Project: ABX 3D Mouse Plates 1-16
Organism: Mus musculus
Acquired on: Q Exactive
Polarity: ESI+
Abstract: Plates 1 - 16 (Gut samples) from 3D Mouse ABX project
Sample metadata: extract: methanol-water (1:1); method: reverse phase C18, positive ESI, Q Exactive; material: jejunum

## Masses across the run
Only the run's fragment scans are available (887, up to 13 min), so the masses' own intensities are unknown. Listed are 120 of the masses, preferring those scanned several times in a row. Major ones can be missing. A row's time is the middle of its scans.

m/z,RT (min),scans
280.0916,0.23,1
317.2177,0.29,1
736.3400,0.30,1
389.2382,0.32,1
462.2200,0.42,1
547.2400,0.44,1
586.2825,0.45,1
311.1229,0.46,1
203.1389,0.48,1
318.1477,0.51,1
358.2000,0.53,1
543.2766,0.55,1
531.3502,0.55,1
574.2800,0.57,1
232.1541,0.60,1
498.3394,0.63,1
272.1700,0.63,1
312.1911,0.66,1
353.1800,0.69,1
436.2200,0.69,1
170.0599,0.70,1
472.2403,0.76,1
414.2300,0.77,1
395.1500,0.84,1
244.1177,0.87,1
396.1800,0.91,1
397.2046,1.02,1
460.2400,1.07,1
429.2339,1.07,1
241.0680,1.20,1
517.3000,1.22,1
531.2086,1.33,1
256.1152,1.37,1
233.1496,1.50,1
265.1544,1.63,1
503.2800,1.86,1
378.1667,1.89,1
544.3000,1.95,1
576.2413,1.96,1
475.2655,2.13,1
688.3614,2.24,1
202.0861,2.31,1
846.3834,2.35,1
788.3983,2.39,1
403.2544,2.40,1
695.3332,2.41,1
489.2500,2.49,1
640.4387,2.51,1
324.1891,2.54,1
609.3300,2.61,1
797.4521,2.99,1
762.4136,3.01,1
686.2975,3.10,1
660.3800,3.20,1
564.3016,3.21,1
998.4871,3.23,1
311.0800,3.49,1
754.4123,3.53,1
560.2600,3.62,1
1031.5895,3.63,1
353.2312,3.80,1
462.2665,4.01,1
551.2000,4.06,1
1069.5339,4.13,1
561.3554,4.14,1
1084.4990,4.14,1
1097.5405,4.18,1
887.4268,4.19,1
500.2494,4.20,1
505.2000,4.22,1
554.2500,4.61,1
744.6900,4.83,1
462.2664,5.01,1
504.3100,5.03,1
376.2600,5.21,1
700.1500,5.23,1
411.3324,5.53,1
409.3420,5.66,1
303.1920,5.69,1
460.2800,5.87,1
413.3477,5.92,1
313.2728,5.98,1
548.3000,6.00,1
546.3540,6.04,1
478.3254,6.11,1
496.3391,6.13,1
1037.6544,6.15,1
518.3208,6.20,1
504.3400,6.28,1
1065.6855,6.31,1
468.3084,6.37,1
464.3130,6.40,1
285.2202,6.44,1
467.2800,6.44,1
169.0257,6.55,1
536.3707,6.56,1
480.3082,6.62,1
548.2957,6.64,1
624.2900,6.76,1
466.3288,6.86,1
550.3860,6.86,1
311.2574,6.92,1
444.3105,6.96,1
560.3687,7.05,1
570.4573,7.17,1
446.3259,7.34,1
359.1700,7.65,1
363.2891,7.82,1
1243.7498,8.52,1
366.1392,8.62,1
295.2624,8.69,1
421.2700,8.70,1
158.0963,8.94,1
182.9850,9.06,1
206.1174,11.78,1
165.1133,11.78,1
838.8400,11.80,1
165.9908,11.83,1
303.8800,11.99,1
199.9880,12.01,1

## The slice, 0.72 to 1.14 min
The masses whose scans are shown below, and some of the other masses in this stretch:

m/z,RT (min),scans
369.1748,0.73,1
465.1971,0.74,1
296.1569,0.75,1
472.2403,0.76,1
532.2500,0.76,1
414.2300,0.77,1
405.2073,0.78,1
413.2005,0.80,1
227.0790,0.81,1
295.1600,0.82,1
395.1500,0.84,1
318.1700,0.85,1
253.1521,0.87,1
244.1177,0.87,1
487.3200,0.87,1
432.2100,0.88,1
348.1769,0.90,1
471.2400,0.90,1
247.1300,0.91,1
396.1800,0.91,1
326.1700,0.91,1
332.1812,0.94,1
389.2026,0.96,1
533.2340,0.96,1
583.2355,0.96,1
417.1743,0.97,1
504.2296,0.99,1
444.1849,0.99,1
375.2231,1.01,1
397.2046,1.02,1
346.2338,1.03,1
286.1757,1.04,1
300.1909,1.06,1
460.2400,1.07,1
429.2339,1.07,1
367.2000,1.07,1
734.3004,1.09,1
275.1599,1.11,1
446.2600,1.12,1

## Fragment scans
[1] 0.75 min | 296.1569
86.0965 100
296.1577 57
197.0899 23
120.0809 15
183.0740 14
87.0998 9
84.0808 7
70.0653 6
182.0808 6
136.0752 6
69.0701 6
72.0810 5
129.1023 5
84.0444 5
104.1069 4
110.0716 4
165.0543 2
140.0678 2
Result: Best ion formula, uncertain: C12H23N3NaO4+. Another ion of the same compound would help confirm this.
Fragment ions:
- 69.0701 C5H9+
- 70.0653 C4H8N+
- 72.0810 C4H10N+
- 84.0444 C4H6NO+
- 84.0808 C5H10N+
- 86.0965 C5H12N+
- 104.1069 C5H14NO+
- 120.0809 C8H10N+
- 136.0752 C8H10NO+
- 182.0808 C9H12NO3+
- 183.0740 C6H12N2NaO3+
- 197.0899 C7H14N2NaO3+
- 296.1577 C12H23N3NaO4+ (precursor)

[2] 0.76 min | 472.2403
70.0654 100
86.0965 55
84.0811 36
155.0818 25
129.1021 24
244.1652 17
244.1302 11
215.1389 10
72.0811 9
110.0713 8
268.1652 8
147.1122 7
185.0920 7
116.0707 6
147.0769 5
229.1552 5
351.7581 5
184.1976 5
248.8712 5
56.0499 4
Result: Ion C20H34N5O8+, likely [M+H]+ of C20H33N5O8; structure open. Likely class: Polypeptides.
Fragment ions:
- 70.0654 C4H8N+
- 72.0811 C4H10N+
- 84.0811 C5H10N+
- 86.0965 C5H12N+
- 110.0713 C5H8N3+
- 116.0707 C5H10NO2+
- 147.0769 C5H11N2O3+
- 147.1122 C6H15N2O2+
- 155.0818 C7H11N2O2+
- 185.0920 C8H13N2O3+
- 215.1389 C10H19N2O3+
- 229.1552 C11H21N2O3+
- 244.1652 C11H22N3O3+
- 268.1652 C13H22N3O3+

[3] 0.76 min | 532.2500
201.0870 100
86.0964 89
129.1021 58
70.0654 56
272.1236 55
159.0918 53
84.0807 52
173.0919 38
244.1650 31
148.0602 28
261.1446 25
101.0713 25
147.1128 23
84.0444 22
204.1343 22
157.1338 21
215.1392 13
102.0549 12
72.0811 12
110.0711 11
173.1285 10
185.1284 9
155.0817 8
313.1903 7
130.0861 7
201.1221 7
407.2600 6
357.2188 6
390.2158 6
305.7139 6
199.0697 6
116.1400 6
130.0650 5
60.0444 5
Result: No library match. Tentative formulas, best first: C23H38N3O11+, score 0.12. Small ions: 173.1285 C8H17N2O2+, 173.0919 C7H13N2O3+, 159.0918 C10H11N2+, 157.1338 C8H17N2O+, 155.0817 C7H11N2O2+, 147.1128 C6H15N2O2+, 130.0861 C6H12NO2+, 130.0650 C9H8N+, 110.0711 C5H8N3+, 102.0549 C4H8NO2+, 101.0713 C4H9N2O+, 86.0964 C5H12N+, 84.0807 C5H10N+, 84.0444 C4H6NO+, 72.0811 C4H10N+, 70.0654 C4H8N+. Commonly read as 159.0918 (tryptophan immonium), 86.0964 (leucine or isoleucine immonium), 84.0807 (lysine or pipecolate immonium), though other structures fit.

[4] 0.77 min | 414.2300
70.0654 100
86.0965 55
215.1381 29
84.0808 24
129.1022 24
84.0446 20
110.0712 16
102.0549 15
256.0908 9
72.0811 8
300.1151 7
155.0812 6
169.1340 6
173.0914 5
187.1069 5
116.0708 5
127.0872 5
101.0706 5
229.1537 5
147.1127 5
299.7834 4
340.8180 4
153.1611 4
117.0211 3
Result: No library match. No formula scored well. Small ions: 173.0914 C7H13N2O3+, 169.1340 C9H17N2O+, 155.0812 C7H11N2O2+, 127.0872 C6H11N2O+, 116.0708 C5H10NO2+, 110.0712 C5H8N3+, 102.0549 C4H8NO2+, 86.0965 C5H12N+, 84.0808 C5H10N+, 84.0446 C4H6NO+, 72.0811 C4H10N+, 70.0654 C4H8N+. Commonly read as 110.0712 (histidine immonium), 86.0965 (leucine or isoleucine immonium), 84.0808 (lysine or pipecolate immonium), though other structures fit.

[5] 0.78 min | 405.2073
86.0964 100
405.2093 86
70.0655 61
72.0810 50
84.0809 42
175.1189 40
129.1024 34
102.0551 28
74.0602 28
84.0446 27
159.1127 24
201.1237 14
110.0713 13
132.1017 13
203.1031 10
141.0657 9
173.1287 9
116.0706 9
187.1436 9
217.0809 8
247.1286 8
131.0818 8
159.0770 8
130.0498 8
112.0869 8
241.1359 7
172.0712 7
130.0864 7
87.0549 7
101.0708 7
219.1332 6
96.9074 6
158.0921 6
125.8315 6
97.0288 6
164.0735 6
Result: Ion C15H29N6O7+, likely [M+H]+ of C15H28N6O7; structure open. A better scan would help confirm this.
Fragment ions:
- 70.0655 C4H8N+
- 72.0810 C4H10N+
- 74.0602 C3H8NO+
- 84.0446 C4H6NO+
- 84.0809 C5H10N+
- 86.0964 C5H12N+
- 87.0549 C3H7N2O+
- 97.0288 C5H5O2+
- 101.0708 C4H9N2O+
- 102.0551 C4H8NO2+
- 110.0713 C5H8N3+
- 112.0869 C5H10N3+
- 116.0706 C5H10NO2+
- 130.0498 C5H8NO3+
- 130.0864 C6H12NO2+
- 131.0818 C5H11N2O2+
- 132.1017 C6H14NO2+
- 141.0657 C6H9N2O2+
- 158.0921 C6H12N3O2+
- 159.0770 C6H11N2O3+
- 159.1127 C7H15N2O2+
- 172.0712 C6H10N3O3+
- 173.1287 C8H17N2O2+
- 175.1189 C6H15N4O2+
- 187.1436 C9H19N2O2+
- 201.1237 C9H17N2O3+
- 217.0809 C8H13N2O5+
- 219.1332 C9H19N2O4+
- 247.1286 C10H19N2O5+
- 405.2093 C15H29N6O7+ (precursor)
Possible structures for C15H28N6O7 [M+H]+ (probability):
- Thr-Glu-Arg, CC(O)C(N)C(=O)NC(CCC(=O)O)C(=O)NC(CCCN=C(N)N)C(=O)O, p=36%
- other, p=64%

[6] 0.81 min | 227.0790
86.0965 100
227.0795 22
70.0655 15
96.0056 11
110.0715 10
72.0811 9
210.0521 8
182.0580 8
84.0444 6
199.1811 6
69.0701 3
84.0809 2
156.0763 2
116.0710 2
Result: Composition C11H12N2NaO2+; not identified further.

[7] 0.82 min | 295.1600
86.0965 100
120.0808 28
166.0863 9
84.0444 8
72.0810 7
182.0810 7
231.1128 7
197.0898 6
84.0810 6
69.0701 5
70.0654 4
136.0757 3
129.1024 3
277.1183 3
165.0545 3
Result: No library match. No formula scored well. Small ions: 120.0808 C8H10N+, 86.0965 C5H12N+, 84.0810 C5H10N+, 84.0444 C4H6NO+, 72.0810 C4H10N+. Commonly read as 120.0808 (phenylalanine immonium), 86.0965 (leucine or isoleucine immonium), though other structures fit.

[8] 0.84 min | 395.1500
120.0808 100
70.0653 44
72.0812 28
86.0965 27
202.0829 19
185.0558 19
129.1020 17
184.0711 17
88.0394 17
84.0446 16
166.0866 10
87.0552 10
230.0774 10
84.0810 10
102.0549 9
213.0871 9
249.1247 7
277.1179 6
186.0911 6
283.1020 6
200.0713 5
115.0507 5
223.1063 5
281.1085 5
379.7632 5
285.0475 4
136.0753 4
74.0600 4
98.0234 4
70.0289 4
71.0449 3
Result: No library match. No formula scored well. Small ions: 166.0866 C9H12NO2+, 120.0808 C8H10N+, 115.0507 C4H7N2O2+, 102.0549 C4H8NO2+, 88.0394 C3H6NO2+, 87.0552 C3H7N2O+, 86.0965 C5H12N+, 84.0810 C5H10N+, 84.0446 C4H6NO+, 72.0812 C4H10N+, 70.0653 C4H8N+. Commonly read as 120.0808 (phenylalanine immonium), 84.0446 (glutamate or glutamine fragment), 70.0653 (proline immonium), though other structures fit.

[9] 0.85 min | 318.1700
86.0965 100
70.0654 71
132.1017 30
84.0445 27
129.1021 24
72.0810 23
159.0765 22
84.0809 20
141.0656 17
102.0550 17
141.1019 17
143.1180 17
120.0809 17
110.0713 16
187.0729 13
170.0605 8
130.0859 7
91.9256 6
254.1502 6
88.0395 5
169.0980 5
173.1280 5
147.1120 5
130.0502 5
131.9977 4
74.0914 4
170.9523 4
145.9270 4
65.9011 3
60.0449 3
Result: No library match. Tentative formulas, best first: C18H24NO4+, score 0.46. Small ions: 143.1180 C7H15N2O+, 141.1019 C7H13N2O+, 141.0656 C6H9N2O2+, 132.1017 C6H14NO2+, 130.0859 C6H12NO2+, 120.0809 C8H10N+, 110.0713 C5H8N3+, 102.0550 C4H8NO2+, 88.0395 C3H6NO2+, 86.0965 C5H12N+, 84.0809 C5H10N+, 84.0445 C4H6NO+, 72.0810 C4H10N+, 70.0654 C4H8N+. Commonly read as 120.0809 (phenylalanine immonium), 110.0713 (histidine immonium), 86.0965 (leucine or isoleucine immonium), though other structures fit.

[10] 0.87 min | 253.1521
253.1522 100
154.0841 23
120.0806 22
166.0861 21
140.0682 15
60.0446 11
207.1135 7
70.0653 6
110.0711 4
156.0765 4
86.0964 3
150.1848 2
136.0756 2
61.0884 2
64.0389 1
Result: Ion C11H22N2NaO3+, likely [M+Na]+ of C11H22N2O3; structure open. Likely class: Carboxylic acids and derivatives.
Fragment ions:
- 60.0446 C2H6NO+
- 64.0389 CH6NO2+
- 70.0653 C4H8N+
- 86.0964 C5H12N+
- 120.0806 C8H10N+
- 136.0756 C8H10NO+
- 140.0682 C5H11NNaO2+
- 154.0841 C6H13NNaO2+
- 166.0861 C9H12NO2+
- 253.1522 C11H22N2NaO3+ (precursor)

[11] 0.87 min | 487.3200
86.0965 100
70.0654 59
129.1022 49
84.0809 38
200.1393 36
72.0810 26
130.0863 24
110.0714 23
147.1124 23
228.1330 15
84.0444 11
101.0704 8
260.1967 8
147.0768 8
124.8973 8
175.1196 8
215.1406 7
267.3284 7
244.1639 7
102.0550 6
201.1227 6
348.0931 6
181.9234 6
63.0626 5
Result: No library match. No formula scored well. Small ions: 147.1124 C6H15N2O2+, 147.0768 C5H11N2O3+, 130.0863 C6H12NO2+, 110.0714 C5H8N3+, 102.0550 C4H8NO2+, 101.0704 C4H9N2O+, 86.0965 C5H12N+, 84.0809 C5H10N+, 84.0444 C4H6NO+, 72.0810 C4H10N+, 70.0654 C4H8N+. Commonly read as 110.0714 (histidine immonium), 86.0965 (leucine or isoleucine immonium), 84.0809 (lysine or pipecolate immonium), though other structures fit.

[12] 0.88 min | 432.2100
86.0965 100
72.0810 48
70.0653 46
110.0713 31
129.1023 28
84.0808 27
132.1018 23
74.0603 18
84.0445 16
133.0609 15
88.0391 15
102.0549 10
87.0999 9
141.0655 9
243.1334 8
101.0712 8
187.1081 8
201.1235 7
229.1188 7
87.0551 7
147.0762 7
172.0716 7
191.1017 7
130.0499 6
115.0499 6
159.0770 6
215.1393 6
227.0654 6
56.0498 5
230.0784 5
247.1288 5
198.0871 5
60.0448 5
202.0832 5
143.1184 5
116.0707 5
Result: Best ion formula, uncertain: C17H30N5O8+. A better scan would help confirm this.
Fragment ions:
- 56.0498 C3H6N+
- 60.0448 C2H6NO+
- 70.0653 C4H8N+
- 72.0810 C4H10N+
- 74.0603 C3H8NO+
- 84.0445 C4H6NO+
- 84.0808 C5H10N+
- 86.0965 C5H12N+
- 87.0551 C3H7N2O+
- 88.0391 C3H6NO2+
- 101.0712 C4H9N2O+
- 102.0549 C4H8NO2+
- 110.0713 C5H8N3+
- 115.0499 C4H7N2O2+
- 116.0707 C5H10NO2+
- 130.0499 C5H8NO3+
- 132.1018 C6H14NO2+
- 133.0609 C4H9N2O3+
- 141.0655 C6H9N2O2+
- 143.1184 C7H15N2O+
- 147.0762 C5H11N2O3+
- 159.0770 C6H11N2O3+
- 172.0716 C6H10N3O3+
- 187.1081 C8H15N2O3+
- 191.1017 C7H15N2O4+
- 198.0871 C8H12N3O3+
- 201.1235 C9H17N2O3+
- 215.1393 C10H19N2O3+
- 227.0654 C9H11N2O5+
- 229.1188 C10H17N2O4+
- 243.1334 C11H19N2O4+
- 247.1288 C10H19N2O5+

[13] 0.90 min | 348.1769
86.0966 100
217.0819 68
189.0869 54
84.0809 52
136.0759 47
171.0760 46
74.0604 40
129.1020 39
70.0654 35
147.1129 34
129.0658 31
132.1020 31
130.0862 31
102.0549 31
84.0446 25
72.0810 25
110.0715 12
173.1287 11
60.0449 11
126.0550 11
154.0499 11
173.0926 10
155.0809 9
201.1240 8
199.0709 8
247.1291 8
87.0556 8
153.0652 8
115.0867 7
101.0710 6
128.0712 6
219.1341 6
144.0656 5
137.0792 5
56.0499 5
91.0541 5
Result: Ion C14H26N3O7+, likely [M+H]+ of C14H25N3O7; structure open. A better scan would help confirm this.
Fragment ions:
- 56.0499 C3H6N+
- 60.0449 C2H6NO+
- 70.0654 C4H8N+
- 72.0810 C4H10N+
- 74.0604 C3H8NO+
- 84.0446 C4H6NO+
- 84.0809 C5H10N+
- 86.0966 C5H12N+
- 87.0556 C3H7N2O+
- 91.0541 C7H7+
- 101.0710 C4H9N2O+
- 102.0549 C4H8NO2+
- 110.0715 C5H8N3+
- 115.0867 C5H11N2O+
- 126.0550 C6H8NO2+
- 128.0712 C6H10NO2+
- 129.0658 C5H9N2O2+
- 130.0862 C6H12NO2+
- 132.1020 C6H14NO2+
- 136.0759 C8H10NO+
- 144.0656 C6H10NO3+
- 147.1129 C6H15N2O2+
- 153.0652 C7H9N2O2+
- 154.0499 C7H8NO3+
- 155.0809 C7H11N2O2+
- 171.0760 C7H11N2O3+
- 173.0926 C7H13N2O3+
- 173.1287 C8H17N2O2+
- 189.0869 C7H13N2O4+
- 199.0709 C8H11N2O4+
- 201.1240 C9H17N2O3+
- 217.0819 C8H13N2O5+
- 219.1341 C9H19N2O4+
- 247.1291 C10H19N2O5+
Possible structures for C14H25N3O7 [M+H]+ (probability):
- Thr-Asp-Ile, CCC(C)C(NC(=O)C(CC(=O)O)NC(=O)C(N)C(C)O)C(=O)O, p=21%
- Thr-Asp-Leu, CC(C)CC(NC(=O)C(CC(=O)O)NC(=O)C(N)C(C)O)C(=O)O, p=7%
- other, p=72%

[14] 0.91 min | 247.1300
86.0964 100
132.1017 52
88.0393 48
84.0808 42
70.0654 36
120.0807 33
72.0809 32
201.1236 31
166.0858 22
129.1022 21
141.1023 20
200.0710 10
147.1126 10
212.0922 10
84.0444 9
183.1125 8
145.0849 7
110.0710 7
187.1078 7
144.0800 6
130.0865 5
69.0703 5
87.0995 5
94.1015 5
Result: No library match. No formula scored well. Small ions: 147.1126 C6H15N2O2+, 141.1023 C7H13N2O+, 132.1017 C6H14NO2+, 130.0865 C6H12NO2+, 110.0710 C5H8N3+, 88.0393 C3H6NO2+, 86.0964 C5H12N+, 84.0808 C5H10N+, 84.0444 C4H6NO+, 72.0809 C4H10N+, 70.0654 C4H8N+, 69.0703 C5H9+. Commonly read as 86.0964 (leucine or isoleucine immonium), 84.0808 (lysine or pipecolate immonium), 70.0654 (proline immonium), though other structures fit.

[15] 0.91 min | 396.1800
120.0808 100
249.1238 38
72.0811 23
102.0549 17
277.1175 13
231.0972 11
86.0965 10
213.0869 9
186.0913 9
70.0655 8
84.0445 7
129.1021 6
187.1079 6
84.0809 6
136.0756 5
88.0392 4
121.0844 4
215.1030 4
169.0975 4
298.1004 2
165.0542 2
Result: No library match. Tentative formulas, best first: C15H30N3O7S+, score 0.14. Small ions: 120.0808 C8H10N+, 102.0549 C4H8NO2+, 86.0965 C5H12N+, 84.0809 C5H10N+, 84.0445 C4H6NO+, 72.0811 C4H10N+, 70.0655 C4H8N+. Commonly read as 120.0808 (phenylalanine immonium), though other structures fit.

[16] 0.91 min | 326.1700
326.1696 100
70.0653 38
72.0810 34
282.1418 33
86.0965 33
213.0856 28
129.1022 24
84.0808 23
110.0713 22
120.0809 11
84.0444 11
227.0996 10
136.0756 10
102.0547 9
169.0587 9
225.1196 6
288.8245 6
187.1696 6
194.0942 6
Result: Ion C13H25N3NaO5+, likely [M+Na]+ of C13H25N3O5; structure open.
Fragment ions:
- 70.0653 C4H8N+
- 72.0810 C4H10N+
- 84.0444 C4H6NO+
- 84.0808 C5H10N+
- 86.0965 C5H12N+
- 102.0547 C4H8NO2+
- 110.0713 C5H8N3+
- 120.0809 C8H10N+
- 136.0756 C8H10NO+
- 169.0587 C5H10N2NaO3+
- 187.1696 C11H23O2+
- 227.0996 C8H16N2NaO4+
- 282.1418 C11H21N3NaO4+
- 326.1696 C13H25N3NaO5+ (precursor)

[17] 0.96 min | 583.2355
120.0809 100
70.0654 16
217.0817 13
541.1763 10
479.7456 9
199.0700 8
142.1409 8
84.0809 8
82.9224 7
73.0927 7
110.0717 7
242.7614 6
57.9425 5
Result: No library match. No formula scored well. Small ions: 120.0809 C8H10N+, 84.0809 C5H10N+, 70.0654 C4H8N+. Commonly read as 120.0809 (phenylalanine immonium), 70.0654 (proline immonium), though other structures fit.

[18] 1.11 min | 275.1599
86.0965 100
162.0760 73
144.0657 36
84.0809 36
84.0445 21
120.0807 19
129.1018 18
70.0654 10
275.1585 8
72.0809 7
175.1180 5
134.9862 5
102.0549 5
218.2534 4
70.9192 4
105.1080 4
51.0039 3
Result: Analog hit: Leu-Glu | CC(C)CC(N)C(=O)NC(CCC(=O)O)C(=O)O | [M+H]+ | delta +14.0157 | +CH2. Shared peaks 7, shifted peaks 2. That gives C12H22N2O5 ([M+H]+). The formula is firmer than the structure.
Fragment ions:
- 70.0654 C4H8N+
- 72.0809 C4H10N+
- 84.0445 C4H6NO+
- 84.0809 C5H10N+
- 86.0965 C5H12N+
- 102.0549 C4H8NO2+
- 144.0657 C6H10NO3+
- 162.0760 C6H12NO4+
- 275.1585 C12H23N2O5+ (precursor)

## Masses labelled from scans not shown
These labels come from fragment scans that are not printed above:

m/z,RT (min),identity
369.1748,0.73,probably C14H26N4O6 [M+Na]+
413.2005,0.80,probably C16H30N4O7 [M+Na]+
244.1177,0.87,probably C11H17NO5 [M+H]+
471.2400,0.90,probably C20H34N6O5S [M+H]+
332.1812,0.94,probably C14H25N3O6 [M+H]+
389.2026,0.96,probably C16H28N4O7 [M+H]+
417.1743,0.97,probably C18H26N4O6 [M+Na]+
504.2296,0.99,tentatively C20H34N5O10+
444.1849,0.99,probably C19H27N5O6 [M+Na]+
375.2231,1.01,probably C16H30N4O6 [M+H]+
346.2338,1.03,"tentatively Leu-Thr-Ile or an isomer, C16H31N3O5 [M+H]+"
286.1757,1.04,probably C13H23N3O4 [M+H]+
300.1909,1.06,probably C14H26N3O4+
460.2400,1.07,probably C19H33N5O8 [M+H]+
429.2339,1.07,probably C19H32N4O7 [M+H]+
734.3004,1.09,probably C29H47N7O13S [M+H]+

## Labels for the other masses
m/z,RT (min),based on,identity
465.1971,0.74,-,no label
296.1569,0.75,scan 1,tentatively C12H23N3NaO4+
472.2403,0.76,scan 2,probably C20H33N5O8 [M+H]+
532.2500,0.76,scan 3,no label
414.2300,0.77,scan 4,no label
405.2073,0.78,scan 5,probably C15H28N6O7 [M+H]+
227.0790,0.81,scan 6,probably C11H12N2NaO2+
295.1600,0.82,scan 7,no label
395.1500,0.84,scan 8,no label
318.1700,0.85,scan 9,no label
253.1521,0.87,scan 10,probably C11H22N2O3 [M+Na]+
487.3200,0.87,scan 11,no label
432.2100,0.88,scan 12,tentatively C17H30N5O8+
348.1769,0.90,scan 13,probably C14H25N3O7 [M+H]+
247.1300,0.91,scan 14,no label
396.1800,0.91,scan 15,no label
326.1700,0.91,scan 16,probably C13H25N3O5 [M+Na]+
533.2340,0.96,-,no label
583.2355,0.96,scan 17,no label
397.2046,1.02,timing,probably [M+Na]+ of the molecule that gives 375.2231 (C16H30N4O6)
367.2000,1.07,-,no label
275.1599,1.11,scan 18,probably C12H22N2O5 [M+H]+
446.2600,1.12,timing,probably [M+NH4]+ of the molecule that gives 429.2339 (C19H32N4O7)

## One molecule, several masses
- At 1.01 min, 2 masses probably come from one molecule, C16H30N4O6: 375.2231 [M+H]+ and 397.2046 [M+Na]+.
- At 1.07 min, 2 masses probably come from one molecule, C19H32N4O7: 429.2339 [M+H]+ and 446.2600 [M+NH4]+.